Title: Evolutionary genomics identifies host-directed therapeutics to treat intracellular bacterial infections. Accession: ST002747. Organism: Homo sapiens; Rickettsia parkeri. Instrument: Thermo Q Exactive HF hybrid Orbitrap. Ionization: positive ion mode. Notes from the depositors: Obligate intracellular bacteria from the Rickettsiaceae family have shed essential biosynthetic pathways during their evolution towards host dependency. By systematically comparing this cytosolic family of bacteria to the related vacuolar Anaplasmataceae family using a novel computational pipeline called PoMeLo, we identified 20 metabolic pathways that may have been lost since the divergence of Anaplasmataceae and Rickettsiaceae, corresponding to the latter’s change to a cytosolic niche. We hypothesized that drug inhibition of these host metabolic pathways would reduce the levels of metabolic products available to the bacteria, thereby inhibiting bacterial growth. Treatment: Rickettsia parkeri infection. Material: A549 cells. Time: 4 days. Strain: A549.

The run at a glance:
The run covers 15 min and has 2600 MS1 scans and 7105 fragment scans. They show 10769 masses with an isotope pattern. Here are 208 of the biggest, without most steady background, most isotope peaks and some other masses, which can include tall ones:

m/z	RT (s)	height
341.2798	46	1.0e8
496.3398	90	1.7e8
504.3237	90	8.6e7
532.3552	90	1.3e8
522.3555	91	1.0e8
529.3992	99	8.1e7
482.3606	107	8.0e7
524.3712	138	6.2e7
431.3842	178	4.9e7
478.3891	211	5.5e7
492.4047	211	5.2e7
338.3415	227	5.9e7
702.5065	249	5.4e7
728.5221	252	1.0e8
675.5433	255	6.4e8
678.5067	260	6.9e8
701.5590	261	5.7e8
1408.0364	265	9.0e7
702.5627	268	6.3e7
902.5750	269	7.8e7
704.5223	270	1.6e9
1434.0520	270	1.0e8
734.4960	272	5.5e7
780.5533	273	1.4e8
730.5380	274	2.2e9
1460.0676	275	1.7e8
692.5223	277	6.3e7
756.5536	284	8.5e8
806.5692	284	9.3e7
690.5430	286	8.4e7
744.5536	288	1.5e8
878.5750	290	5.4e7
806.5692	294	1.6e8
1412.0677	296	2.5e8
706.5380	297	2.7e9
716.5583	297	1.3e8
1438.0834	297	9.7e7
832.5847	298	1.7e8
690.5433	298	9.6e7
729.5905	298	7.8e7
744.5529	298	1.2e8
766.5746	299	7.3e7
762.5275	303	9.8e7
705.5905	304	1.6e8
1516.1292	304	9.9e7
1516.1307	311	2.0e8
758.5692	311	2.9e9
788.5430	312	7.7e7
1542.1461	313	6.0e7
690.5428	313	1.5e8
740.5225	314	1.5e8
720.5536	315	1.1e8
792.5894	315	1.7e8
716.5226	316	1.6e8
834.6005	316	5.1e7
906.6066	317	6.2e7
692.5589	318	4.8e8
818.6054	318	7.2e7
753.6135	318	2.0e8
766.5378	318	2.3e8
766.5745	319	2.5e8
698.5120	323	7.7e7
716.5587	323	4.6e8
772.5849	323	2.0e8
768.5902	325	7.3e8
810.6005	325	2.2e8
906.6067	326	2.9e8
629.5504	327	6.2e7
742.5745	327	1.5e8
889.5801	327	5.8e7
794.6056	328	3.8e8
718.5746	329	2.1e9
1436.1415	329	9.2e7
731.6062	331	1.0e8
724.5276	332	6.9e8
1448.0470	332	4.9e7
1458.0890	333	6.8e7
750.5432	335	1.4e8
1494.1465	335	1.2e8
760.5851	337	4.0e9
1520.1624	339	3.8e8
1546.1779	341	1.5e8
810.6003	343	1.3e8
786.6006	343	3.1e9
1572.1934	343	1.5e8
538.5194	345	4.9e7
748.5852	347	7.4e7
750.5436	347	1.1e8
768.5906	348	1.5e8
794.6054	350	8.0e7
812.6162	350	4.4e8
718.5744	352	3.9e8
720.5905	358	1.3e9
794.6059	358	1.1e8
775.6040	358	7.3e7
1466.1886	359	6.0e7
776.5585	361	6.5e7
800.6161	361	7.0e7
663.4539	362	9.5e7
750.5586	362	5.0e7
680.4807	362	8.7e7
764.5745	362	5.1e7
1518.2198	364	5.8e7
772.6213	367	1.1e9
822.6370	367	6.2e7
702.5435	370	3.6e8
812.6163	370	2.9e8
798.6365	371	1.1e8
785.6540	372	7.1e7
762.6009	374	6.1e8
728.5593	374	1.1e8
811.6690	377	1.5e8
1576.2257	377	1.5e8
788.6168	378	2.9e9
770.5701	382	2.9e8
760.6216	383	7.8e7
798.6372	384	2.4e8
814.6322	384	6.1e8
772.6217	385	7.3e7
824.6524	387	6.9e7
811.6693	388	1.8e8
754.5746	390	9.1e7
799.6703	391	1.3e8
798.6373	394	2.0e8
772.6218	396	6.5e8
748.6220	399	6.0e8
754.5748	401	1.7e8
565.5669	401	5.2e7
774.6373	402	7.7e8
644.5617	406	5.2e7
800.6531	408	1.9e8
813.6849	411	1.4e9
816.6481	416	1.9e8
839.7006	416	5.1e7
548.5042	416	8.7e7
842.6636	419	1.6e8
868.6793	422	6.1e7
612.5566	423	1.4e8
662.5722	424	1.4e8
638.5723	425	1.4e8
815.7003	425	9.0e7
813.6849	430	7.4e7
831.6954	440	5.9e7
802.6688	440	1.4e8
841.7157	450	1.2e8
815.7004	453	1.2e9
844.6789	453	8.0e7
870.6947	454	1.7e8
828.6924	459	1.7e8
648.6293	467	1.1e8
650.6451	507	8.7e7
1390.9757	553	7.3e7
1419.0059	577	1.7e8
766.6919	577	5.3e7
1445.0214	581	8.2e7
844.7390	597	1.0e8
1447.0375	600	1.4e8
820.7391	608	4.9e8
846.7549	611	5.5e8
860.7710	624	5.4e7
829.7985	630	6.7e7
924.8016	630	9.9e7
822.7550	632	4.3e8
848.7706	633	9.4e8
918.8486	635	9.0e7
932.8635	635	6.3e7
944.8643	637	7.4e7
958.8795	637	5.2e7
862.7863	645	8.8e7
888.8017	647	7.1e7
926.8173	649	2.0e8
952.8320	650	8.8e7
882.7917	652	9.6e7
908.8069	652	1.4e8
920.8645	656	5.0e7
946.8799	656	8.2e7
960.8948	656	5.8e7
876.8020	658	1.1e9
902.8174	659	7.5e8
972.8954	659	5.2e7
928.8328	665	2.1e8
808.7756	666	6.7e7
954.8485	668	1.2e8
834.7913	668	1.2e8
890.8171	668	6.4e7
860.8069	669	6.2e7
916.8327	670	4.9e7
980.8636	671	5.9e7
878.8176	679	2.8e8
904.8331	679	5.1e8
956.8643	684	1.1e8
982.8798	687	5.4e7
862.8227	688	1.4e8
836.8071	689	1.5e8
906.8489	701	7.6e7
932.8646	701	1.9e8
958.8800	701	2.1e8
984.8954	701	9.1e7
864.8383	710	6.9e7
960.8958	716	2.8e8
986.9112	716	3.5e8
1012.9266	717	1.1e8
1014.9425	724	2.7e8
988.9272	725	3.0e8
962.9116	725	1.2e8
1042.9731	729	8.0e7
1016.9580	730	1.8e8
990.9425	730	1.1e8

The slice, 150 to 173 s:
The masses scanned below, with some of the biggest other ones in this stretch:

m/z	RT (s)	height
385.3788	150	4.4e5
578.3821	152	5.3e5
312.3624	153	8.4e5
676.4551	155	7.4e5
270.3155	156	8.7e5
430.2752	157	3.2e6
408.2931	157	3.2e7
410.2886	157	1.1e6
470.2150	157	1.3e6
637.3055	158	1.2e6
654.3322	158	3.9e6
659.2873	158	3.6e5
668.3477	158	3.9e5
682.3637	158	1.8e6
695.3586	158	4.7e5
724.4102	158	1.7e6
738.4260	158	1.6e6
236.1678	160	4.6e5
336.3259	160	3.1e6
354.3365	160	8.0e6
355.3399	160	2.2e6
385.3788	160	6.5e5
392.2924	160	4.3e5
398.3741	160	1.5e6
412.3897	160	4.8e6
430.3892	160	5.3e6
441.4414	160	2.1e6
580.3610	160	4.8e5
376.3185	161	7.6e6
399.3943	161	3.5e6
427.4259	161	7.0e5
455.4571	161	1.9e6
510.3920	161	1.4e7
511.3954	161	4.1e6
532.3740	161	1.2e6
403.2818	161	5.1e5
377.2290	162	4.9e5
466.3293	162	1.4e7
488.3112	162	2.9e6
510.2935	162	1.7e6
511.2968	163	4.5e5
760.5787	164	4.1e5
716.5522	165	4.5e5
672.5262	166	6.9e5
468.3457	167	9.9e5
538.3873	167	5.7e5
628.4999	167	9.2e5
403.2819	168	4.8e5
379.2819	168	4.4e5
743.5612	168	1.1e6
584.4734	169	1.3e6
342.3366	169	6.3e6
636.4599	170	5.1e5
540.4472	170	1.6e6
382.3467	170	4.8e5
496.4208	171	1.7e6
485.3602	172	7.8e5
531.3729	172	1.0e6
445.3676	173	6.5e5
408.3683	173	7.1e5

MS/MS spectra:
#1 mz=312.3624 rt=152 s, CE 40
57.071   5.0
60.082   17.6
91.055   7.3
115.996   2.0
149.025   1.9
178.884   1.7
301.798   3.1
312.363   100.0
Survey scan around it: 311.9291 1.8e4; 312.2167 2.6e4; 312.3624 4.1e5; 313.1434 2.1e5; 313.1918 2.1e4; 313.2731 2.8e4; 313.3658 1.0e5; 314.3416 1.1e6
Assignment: Tentatively trimethyl(octadecyl)azanium, CCCCCCCCCCCCCCCCCC[N+](C)(C)C or a related isomer (C21H46N, [M]+). Estimated probability 0.66.
Assigned peaks: 57.071 = C4H9+; 60.082 = C3H10N+; 312.363 = C21H46N+ precursor

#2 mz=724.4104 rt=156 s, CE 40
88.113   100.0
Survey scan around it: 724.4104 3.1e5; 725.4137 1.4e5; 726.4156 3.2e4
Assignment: By mass alone: 88.113 C5H14N+. Formula candidates: C34H62NO15+ 0.37.

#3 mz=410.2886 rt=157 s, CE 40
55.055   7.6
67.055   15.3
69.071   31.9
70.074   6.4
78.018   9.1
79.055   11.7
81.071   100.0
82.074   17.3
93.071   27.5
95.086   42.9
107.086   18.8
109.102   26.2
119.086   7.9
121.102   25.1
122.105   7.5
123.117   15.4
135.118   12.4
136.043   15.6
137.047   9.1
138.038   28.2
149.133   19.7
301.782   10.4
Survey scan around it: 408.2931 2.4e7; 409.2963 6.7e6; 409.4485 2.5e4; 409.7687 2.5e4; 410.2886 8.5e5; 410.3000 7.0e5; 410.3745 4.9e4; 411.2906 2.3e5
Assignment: By mass alone: 137.047 C5H5N4O+, 135.118 C10H15+, 123.117 C9H15+, 121.102 C9H13+, 119.086 C9H11+, 109.102 C8H13+, 107.086 C8H11+, 95.086 C7H11+, 93.071 C7H9+, 81.071 C6H9+, 79.055 C6H7+, 69.071 C5H9+.

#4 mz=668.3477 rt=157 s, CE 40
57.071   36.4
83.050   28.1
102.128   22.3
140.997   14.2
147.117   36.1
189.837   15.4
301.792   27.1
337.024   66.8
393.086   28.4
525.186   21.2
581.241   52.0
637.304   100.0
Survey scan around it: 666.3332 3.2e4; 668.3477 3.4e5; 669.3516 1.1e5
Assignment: By mass alone: 147.117 C11H15+, 102.128 C6H16N+, 83.050 C5H7O+.

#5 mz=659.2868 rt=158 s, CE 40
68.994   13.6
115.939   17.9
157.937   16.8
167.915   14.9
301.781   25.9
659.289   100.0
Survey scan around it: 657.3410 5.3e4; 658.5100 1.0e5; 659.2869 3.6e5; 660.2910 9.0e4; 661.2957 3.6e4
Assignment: Ion formula probably C33H50NaO8P2+. This ion alone may not settle the call.

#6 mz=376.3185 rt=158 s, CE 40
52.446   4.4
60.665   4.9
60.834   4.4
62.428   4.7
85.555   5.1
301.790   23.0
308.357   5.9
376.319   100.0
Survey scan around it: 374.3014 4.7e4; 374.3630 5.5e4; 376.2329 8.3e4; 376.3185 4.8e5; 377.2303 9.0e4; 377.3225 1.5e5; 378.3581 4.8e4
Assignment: Ion formula C22H43NNaO2+; adduct and structure open. This ion alone may not settle the call.

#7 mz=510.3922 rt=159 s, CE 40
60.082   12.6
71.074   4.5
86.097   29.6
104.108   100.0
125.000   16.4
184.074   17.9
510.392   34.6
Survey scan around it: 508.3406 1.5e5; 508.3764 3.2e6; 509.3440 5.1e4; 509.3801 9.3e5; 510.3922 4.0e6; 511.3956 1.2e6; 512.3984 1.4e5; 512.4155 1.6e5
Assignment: Likely formula C26H56NO6P ([M+H]+, ion C26H57NO6P+). Estimated probability 0.91.
Assigned peaks: 60.082 = C3H10N+; 86.097 = C5H12N+; 104.108 = C5H14NO+; 125.000 = C2H6O4P+; 184.074 = C5H15NO4P+; 510.392 = C26H57NO6P+ precursor

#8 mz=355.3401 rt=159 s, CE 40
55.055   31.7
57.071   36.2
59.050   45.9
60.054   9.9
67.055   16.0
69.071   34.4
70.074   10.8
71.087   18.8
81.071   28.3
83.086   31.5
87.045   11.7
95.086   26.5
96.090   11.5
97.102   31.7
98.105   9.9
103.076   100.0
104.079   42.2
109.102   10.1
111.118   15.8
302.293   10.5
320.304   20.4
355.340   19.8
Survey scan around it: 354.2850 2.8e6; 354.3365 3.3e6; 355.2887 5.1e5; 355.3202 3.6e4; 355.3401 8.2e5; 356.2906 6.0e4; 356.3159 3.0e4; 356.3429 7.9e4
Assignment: Ion formula C22H44NO2+; adduct and structure open. The selected precursor is its M+1 isotope peak. Estimated probability 0.97.

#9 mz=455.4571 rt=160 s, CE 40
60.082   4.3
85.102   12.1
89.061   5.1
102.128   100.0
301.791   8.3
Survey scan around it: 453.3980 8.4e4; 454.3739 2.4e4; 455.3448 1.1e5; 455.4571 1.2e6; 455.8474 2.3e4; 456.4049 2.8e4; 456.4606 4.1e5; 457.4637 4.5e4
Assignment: Formula candidates: C28H59N2O2+ 0.86. If right, neutral C28H58N2O2, [M+H]+. Assuming C28H59N2O2+: fragment formulas: 102.128 C6H16N+, 85.102 C6H13+, 60.082 C3H10N+.

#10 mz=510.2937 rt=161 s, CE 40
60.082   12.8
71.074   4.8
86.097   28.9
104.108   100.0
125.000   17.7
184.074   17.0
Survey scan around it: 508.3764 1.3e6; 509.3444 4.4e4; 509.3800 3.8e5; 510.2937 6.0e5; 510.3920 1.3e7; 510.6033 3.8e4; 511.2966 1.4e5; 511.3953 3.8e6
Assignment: Formula candidates: C27H41N3NaO5+ 0.52. If right, neutral C27H41N3O5, [M+Na]+. Assuming C27H41N3NaO5+: peaks explained: 104.108 C5H14NO+, 86.097 C5H12N+, 60.082 C3H10N+. The spectrum may be mixed.

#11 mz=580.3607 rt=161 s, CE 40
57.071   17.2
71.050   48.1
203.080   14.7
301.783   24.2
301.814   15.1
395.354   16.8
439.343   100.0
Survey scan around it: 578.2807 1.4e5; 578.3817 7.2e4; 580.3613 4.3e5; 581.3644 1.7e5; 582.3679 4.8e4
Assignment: A weak lead: PE 23:1;O, C28H54NO9P, [M+H]+. Estimated probability 0.86.
Assigned peaks: 57.071 = C4H9+; 71.050 = C4H7O+; 395.354 = C25H47O3+; 439.343 = C26H47O5+

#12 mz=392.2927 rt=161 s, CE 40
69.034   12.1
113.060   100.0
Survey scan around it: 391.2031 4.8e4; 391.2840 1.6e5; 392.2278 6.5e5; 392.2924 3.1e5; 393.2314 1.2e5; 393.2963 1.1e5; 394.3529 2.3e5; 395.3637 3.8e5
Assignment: Elutes with scan 6, and the two masses fit one molecule, C22H43NO2, as [M+Na]+ there and [M+K]+ here. So this ion is probably C22H43KNO2+.
Assigned peaks: 69.034 = C4H5O+; 113.060 = C6H9O2+

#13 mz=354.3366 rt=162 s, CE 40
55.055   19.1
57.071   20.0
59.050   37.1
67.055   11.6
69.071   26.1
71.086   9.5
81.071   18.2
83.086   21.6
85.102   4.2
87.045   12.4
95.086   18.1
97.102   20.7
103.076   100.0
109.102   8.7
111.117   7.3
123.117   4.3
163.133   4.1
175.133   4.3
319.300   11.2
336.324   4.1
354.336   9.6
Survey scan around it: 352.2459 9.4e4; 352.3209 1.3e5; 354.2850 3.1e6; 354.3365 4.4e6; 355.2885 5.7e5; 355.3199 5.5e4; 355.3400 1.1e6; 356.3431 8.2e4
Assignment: Comes out with scan 6, and together they fit one molecule, C22H43NO2, as [M+Na]+ there and [M+H]+ here. That would make the ion C22H44NO2+.
Assigned peaks: 55.055 = C4H7+; 57.071 = C4H9+; 59.050 = C3H7O+; 67.055 = C5H7+; 69.071 = C5H9+; 71.086 = C5H11+; 81.071 = C6H9+; 83.086 = C6H11+; 85.102 = C6H13+; 87.045 = C4H7O2+; 95.086 = C7H11+; 97.102 = C7H13+; 103.076 = C5H11O2+; 109.102 = C8H13+; 111.117 = C8H15+; 123.117 = C9H15+; 354.336 = C22H44NO2+ precursor

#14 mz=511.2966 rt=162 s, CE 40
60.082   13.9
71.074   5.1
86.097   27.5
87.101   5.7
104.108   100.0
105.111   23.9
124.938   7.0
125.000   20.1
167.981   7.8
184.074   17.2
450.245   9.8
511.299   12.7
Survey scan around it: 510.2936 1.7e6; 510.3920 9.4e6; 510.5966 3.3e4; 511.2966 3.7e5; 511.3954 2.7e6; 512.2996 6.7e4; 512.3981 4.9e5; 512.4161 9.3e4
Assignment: By mass alone: 104.108 C5H14NO+, 86.097 C5H12N+. Commonly read as 104.108 (choline), though other structures fit. The spectrum may be mixed.

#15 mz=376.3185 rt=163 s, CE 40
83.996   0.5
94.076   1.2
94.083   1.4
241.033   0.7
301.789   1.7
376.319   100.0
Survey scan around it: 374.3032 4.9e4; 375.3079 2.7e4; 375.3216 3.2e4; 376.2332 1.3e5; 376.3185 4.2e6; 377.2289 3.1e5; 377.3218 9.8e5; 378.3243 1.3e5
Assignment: Ion formula C22H43NNaO2+; adduct and structure open. This ion alone may not settle the call.

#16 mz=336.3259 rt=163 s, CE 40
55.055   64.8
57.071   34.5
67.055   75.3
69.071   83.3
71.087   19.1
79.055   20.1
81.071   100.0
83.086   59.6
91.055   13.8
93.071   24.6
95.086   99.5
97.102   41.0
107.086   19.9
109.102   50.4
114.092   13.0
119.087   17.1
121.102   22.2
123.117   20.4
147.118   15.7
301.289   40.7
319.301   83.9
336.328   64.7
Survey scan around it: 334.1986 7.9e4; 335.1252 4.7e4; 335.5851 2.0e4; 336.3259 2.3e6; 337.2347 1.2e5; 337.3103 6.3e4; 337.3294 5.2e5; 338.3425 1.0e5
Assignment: Ion formula C22H42NO+; adduct and structure open. Estimated probability 0.99.
Assigned peaks: 55.055 = C4H7+; 57.071 = C4H9+; 67.055 = C5H7+; 69.071 = C5H9+; 71.087 = C5H11+; 79.055 = C6H7+; 81.071 = C6H9+; 83.086 = C6H11+; 91.055 = C7H7+; 93.071 = C7H9+; 95.086 = C7H11+; 97.102 = C7H13+; 107.086 = C8H11+; 109.102 = C8H13+; 114.092 = C6H12NO+; 119.087 = C9H11+; 121.102 = C9H13+; 123.117 = C9H15+; 147.118 = C11H15+; 319.301 = C22H39O+ (loss of NH3); 336.328 = C22H42NO+ precursor

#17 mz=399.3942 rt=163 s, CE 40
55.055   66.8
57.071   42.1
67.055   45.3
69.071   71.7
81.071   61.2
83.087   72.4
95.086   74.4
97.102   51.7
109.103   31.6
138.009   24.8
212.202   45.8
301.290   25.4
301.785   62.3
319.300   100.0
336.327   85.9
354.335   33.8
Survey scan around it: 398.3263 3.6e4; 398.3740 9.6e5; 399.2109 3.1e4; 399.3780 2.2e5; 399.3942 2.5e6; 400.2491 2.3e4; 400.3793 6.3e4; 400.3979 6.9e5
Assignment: Ion formula probably C24H51N2O2+. This scan alone may not settle the call. Estimated probability 0.84.
Assigned peaks: 55.055 = C4H7+; 57.071 = C4H9+; 67.055 = C5H7+; 69.071 = C5H9+; 81.071 = C6H9+; 83.087 = C6H11+; 95.086 = C7H11+; 97.102 = C7H13+; 109.103 = C8H13+; 212.202 = C13H26NO+

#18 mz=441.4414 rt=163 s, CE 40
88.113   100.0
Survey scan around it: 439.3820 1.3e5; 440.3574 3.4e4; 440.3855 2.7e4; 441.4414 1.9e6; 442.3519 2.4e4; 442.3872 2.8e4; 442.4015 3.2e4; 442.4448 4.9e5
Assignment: By mass alone: 88.113 C5H14N+. Formula candidates: C27H57N2O2+ 0.72. If right, neutral C27H56N2O2, [M+H]+.

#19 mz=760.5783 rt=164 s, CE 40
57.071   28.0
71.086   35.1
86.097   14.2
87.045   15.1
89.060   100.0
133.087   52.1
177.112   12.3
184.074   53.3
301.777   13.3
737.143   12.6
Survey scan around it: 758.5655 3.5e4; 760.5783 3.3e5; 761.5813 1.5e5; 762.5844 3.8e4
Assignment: By mass alone: 133.087 C6H13O3+, 89.060 C4H9O2+, 87.045 C4H7O2+, 86.097 C5H12N+, 71.086 C5H11+. Commonly read as 133.087 (polyethylene glycol unit), 89.060 (polyethylene glycol unit), though other structures fit.

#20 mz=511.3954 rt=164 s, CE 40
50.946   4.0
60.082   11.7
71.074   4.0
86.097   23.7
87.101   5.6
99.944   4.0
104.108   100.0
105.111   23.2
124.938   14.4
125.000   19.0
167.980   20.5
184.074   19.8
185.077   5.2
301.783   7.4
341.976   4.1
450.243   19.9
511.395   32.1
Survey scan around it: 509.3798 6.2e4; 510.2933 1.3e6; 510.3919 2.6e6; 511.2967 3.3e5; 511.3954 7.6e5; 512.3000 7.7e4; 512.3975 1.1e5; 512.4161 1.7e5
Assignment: A weak lead: PC O-18:0, C26H56NO6P, [M+H]+. The selected precursor is its M+1 isotope peak. Estimated probability 0.78.

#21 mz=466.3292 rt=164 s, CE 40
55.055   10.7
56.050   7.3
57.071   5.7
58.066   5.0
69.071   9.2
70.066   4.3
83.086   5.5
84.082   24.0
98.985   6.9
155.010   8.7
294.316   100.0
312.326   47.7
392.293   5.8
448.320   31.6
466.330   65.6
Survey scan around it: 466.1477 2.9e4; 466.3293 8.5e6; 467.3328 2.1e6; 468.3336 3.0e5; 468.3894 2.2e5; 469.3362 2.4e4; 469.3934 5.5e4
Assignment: Ion formula C23H49NO6P+; adduct and structure open.

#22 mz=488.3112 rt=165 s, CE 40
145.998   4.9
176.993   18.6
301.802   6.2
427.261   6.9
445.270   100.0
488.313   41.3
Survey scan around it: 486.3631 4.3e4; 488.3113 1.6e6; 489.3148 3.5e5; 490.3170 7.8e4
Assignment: Appears at about the same time as scan 21, and the two masses fit one molecule, C23H48NO6P, as [M+H]+ there and [M+Na]+ here. So this ion is probably C23H48NNaO6P+.

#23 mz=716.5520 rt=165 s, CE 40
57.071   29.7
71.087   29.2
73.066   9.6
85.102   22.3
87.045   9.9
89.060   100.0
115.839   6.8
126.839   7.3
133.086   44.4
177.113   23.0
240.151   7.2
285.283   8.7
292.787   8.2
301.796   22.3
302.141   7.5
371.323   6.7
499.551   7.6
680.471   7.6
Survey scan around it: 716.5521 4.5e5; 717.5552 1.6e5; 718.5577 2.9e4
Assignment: Tentatively CCCCCCCCCCCCCCOCCOCCOCCOCCOCCOCCOCCOCCOCCOCCOCCO or a related isomer (C36H74O12, [M+NH4]+). Estimated probability 0.54. Likely class: Organooxygen compounds.
Assigned peaks: 57.071 = C4H9+; 71.087 = C5H11+; 73.066 = C4H9O+; 85.102 = C6H13+; 87.045 = C4H7O2+; 89.060 = C4H9O2+; 133.086 = C6H13O3+; 177.113 = C8H17O4+

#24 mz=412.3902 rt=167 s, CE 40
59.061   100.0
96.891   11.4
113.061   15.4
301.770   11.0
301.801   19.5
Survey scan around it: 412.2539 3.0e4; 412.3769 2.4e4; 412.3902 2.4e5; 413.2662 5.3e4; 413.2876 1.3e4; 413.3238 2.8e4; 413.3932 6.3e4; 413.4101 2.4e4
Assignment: By mass alone: 113.061 C6H9O2+, 59.061 C2H7N2+. Formula candidates: C24H50N3O2+ 0.46.

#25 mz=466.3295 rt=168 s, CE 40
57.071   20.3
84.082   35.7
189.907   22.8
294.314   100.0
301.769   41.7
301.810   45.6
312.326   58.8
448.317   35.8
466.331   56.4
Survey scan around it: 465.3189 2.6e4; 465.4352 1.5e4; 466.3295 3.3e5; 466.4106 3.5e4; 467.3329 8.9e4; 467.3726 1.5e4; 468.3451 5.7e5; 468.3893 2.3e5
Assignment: Likely formula C23H48NO6P ([M+H]+, ion C23H49NO6P+).

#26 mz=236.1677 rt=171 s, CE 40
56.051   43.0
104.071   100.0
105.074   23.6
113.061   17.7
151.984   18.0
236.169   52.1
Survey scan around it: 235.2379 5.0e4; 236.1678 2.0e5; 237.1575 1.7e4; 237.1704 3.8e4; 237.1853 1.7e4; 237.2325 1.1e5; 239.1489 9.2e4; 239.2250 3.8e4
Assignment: By mass alone: 104.071 C4H10NO2+.

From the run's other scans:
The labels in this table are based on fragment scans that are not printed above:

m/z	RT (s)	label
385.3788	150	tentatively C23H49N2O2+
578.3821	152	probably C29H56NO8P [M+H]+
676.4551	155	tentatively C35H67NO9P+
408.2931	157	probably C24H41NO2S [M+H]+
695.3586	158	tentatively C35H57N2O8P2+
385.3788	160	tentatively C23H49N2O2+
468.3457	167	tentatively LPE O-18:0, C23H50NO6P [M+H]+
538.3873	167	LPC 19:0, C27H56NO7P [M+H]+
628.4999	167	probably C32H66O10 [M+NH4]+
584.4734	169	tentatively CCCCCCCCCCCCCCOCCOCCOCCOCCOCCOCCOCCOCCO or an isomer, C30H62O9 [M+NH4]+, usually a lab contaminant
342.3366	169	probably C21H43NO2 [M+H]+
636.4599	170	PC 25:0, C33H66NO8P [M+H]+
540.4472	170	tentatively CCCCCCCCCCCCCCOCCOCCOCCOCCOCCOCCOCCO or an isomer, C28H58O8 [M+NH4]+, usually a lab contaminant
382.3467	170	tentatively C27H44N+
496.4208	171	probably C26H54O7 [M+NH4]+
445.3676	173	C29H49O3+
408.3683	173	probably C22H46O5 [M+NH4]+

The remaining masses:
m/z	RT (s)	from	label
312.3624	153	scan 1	tentatively trimethyl(octadecyl)azanium or an isomer, C21H46N [M]+, usually a lab contaminant
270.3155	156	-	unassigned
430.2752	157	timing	probably [M+Na]+ of the molecule that gives 408.2931 (C24H41NO2S)
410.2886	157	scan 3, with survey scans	probably an isotope peak of 408.2931
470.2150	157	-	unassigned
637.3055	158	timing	probably [M+H]+ of the molecule that gives 659.2873 (tentatively C33H50O8P2)
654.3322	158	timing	probably [M+NH4]+ of the molecule that gives 659.2873 (tentatively C33H50O8P2)
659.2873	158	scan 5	tentatively C33H50NaO8P2+, which with 637.3055 and 654.3322 fits [M+Na]+ of C33H50O8P2
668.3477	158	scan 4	unassigned
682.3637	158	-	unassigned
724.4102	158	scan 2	unassigned
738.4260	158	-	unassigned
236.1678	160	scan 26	unassigned
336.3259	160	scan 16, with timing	probably [M+H-H2O]+ of the molecule that gives 354.3365 (C22H43NO2)
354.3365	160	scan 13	C22H44NO2+, which with 376.3185, 392.2924 and 336.3259 fits [M+H]+ of C22H43NO2
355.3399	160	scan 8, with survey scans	probably an isotope peak of 354.3365
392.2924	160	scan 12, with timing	probably [M+K]+ of the molecule that gives 354.3365 (C22H43NO2)
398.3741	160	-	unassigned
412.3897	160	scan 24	unassigned
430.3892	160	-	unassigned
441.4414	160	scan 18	unassigned
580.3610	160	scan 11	tentatively PE 23:1;O, C28H54NO9P [M+H]+
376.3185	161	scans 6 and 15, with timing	probably [M+Na]+ of the molecule that gives 354.3365 (C22H43NO2)
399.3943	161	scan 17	tentatively C24H51N2O2+
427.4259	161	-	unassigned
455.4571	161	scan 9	unassigned
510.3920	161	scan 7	probably C26H56NO6P [M+H]+
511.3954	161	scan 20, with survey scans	probably an isotope peak of 510.3920
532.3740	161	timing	probably [M+Na]+ of the molecule that gives 510.3920 (C26H56NO6P)
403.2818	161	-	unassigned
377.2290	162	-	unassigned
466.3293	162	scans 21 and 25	probably C23H48NO6P [M+H]+
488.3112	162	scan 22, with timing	probably [M+Na]+ of the molecule that gives 466.3293 (C23H48NO6P)
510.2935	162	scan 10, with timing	probably [M+2Na-H]+ of the molecule that gives 466.3293 (C23H48NO6P)
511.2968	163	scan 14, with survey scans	probably an isotope peak of 510.2935
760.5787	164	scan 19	unassigned
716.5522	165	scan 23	tentatively CCCCCCCCCCCCCCOCCOCCOCCOCCOCCOCCOCCOCCOCCOCCOCCO or an isomer, C36H74O12 [M+NH4]+, usually a lab contaminant
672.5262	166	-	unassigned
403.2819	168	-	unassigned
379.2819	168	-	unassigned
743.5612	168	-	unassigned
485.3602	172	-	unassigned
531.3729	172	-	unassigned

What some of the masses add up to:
- At 157 s, 2 masses probably come from one molecule, C24H41NO2S: 408.2931 [M+H]+ and 430.2752 [M+Na]+.
- At 158 s, 3 masses probably come from one molecule, C33H50O8P2: 659.2873 [M+Na]+, 637.3055 [M+H]+ and 654.3322 [M+NH4]+.
- At 160 s, 4 masses probably come from one molecule, C22H43NO2: 354.3365 [M+H]+, 376.3185 [M+Na]+, 392.2924 [M+K]+ and 336.3259 [M+H-H2O]+.
- At 161 s, 2 masses probably come from one molecule, C26H56NO6P: 510.3920 [M+H]+ and 532.3740 [M+Na]+.
- At 162 s, 3 masses probably come from one molecule, C23H48NO6P: 466.3293 [M+H]+, 488.3112 [M+Na]+ and 510.2935 [M+2Na-H]+.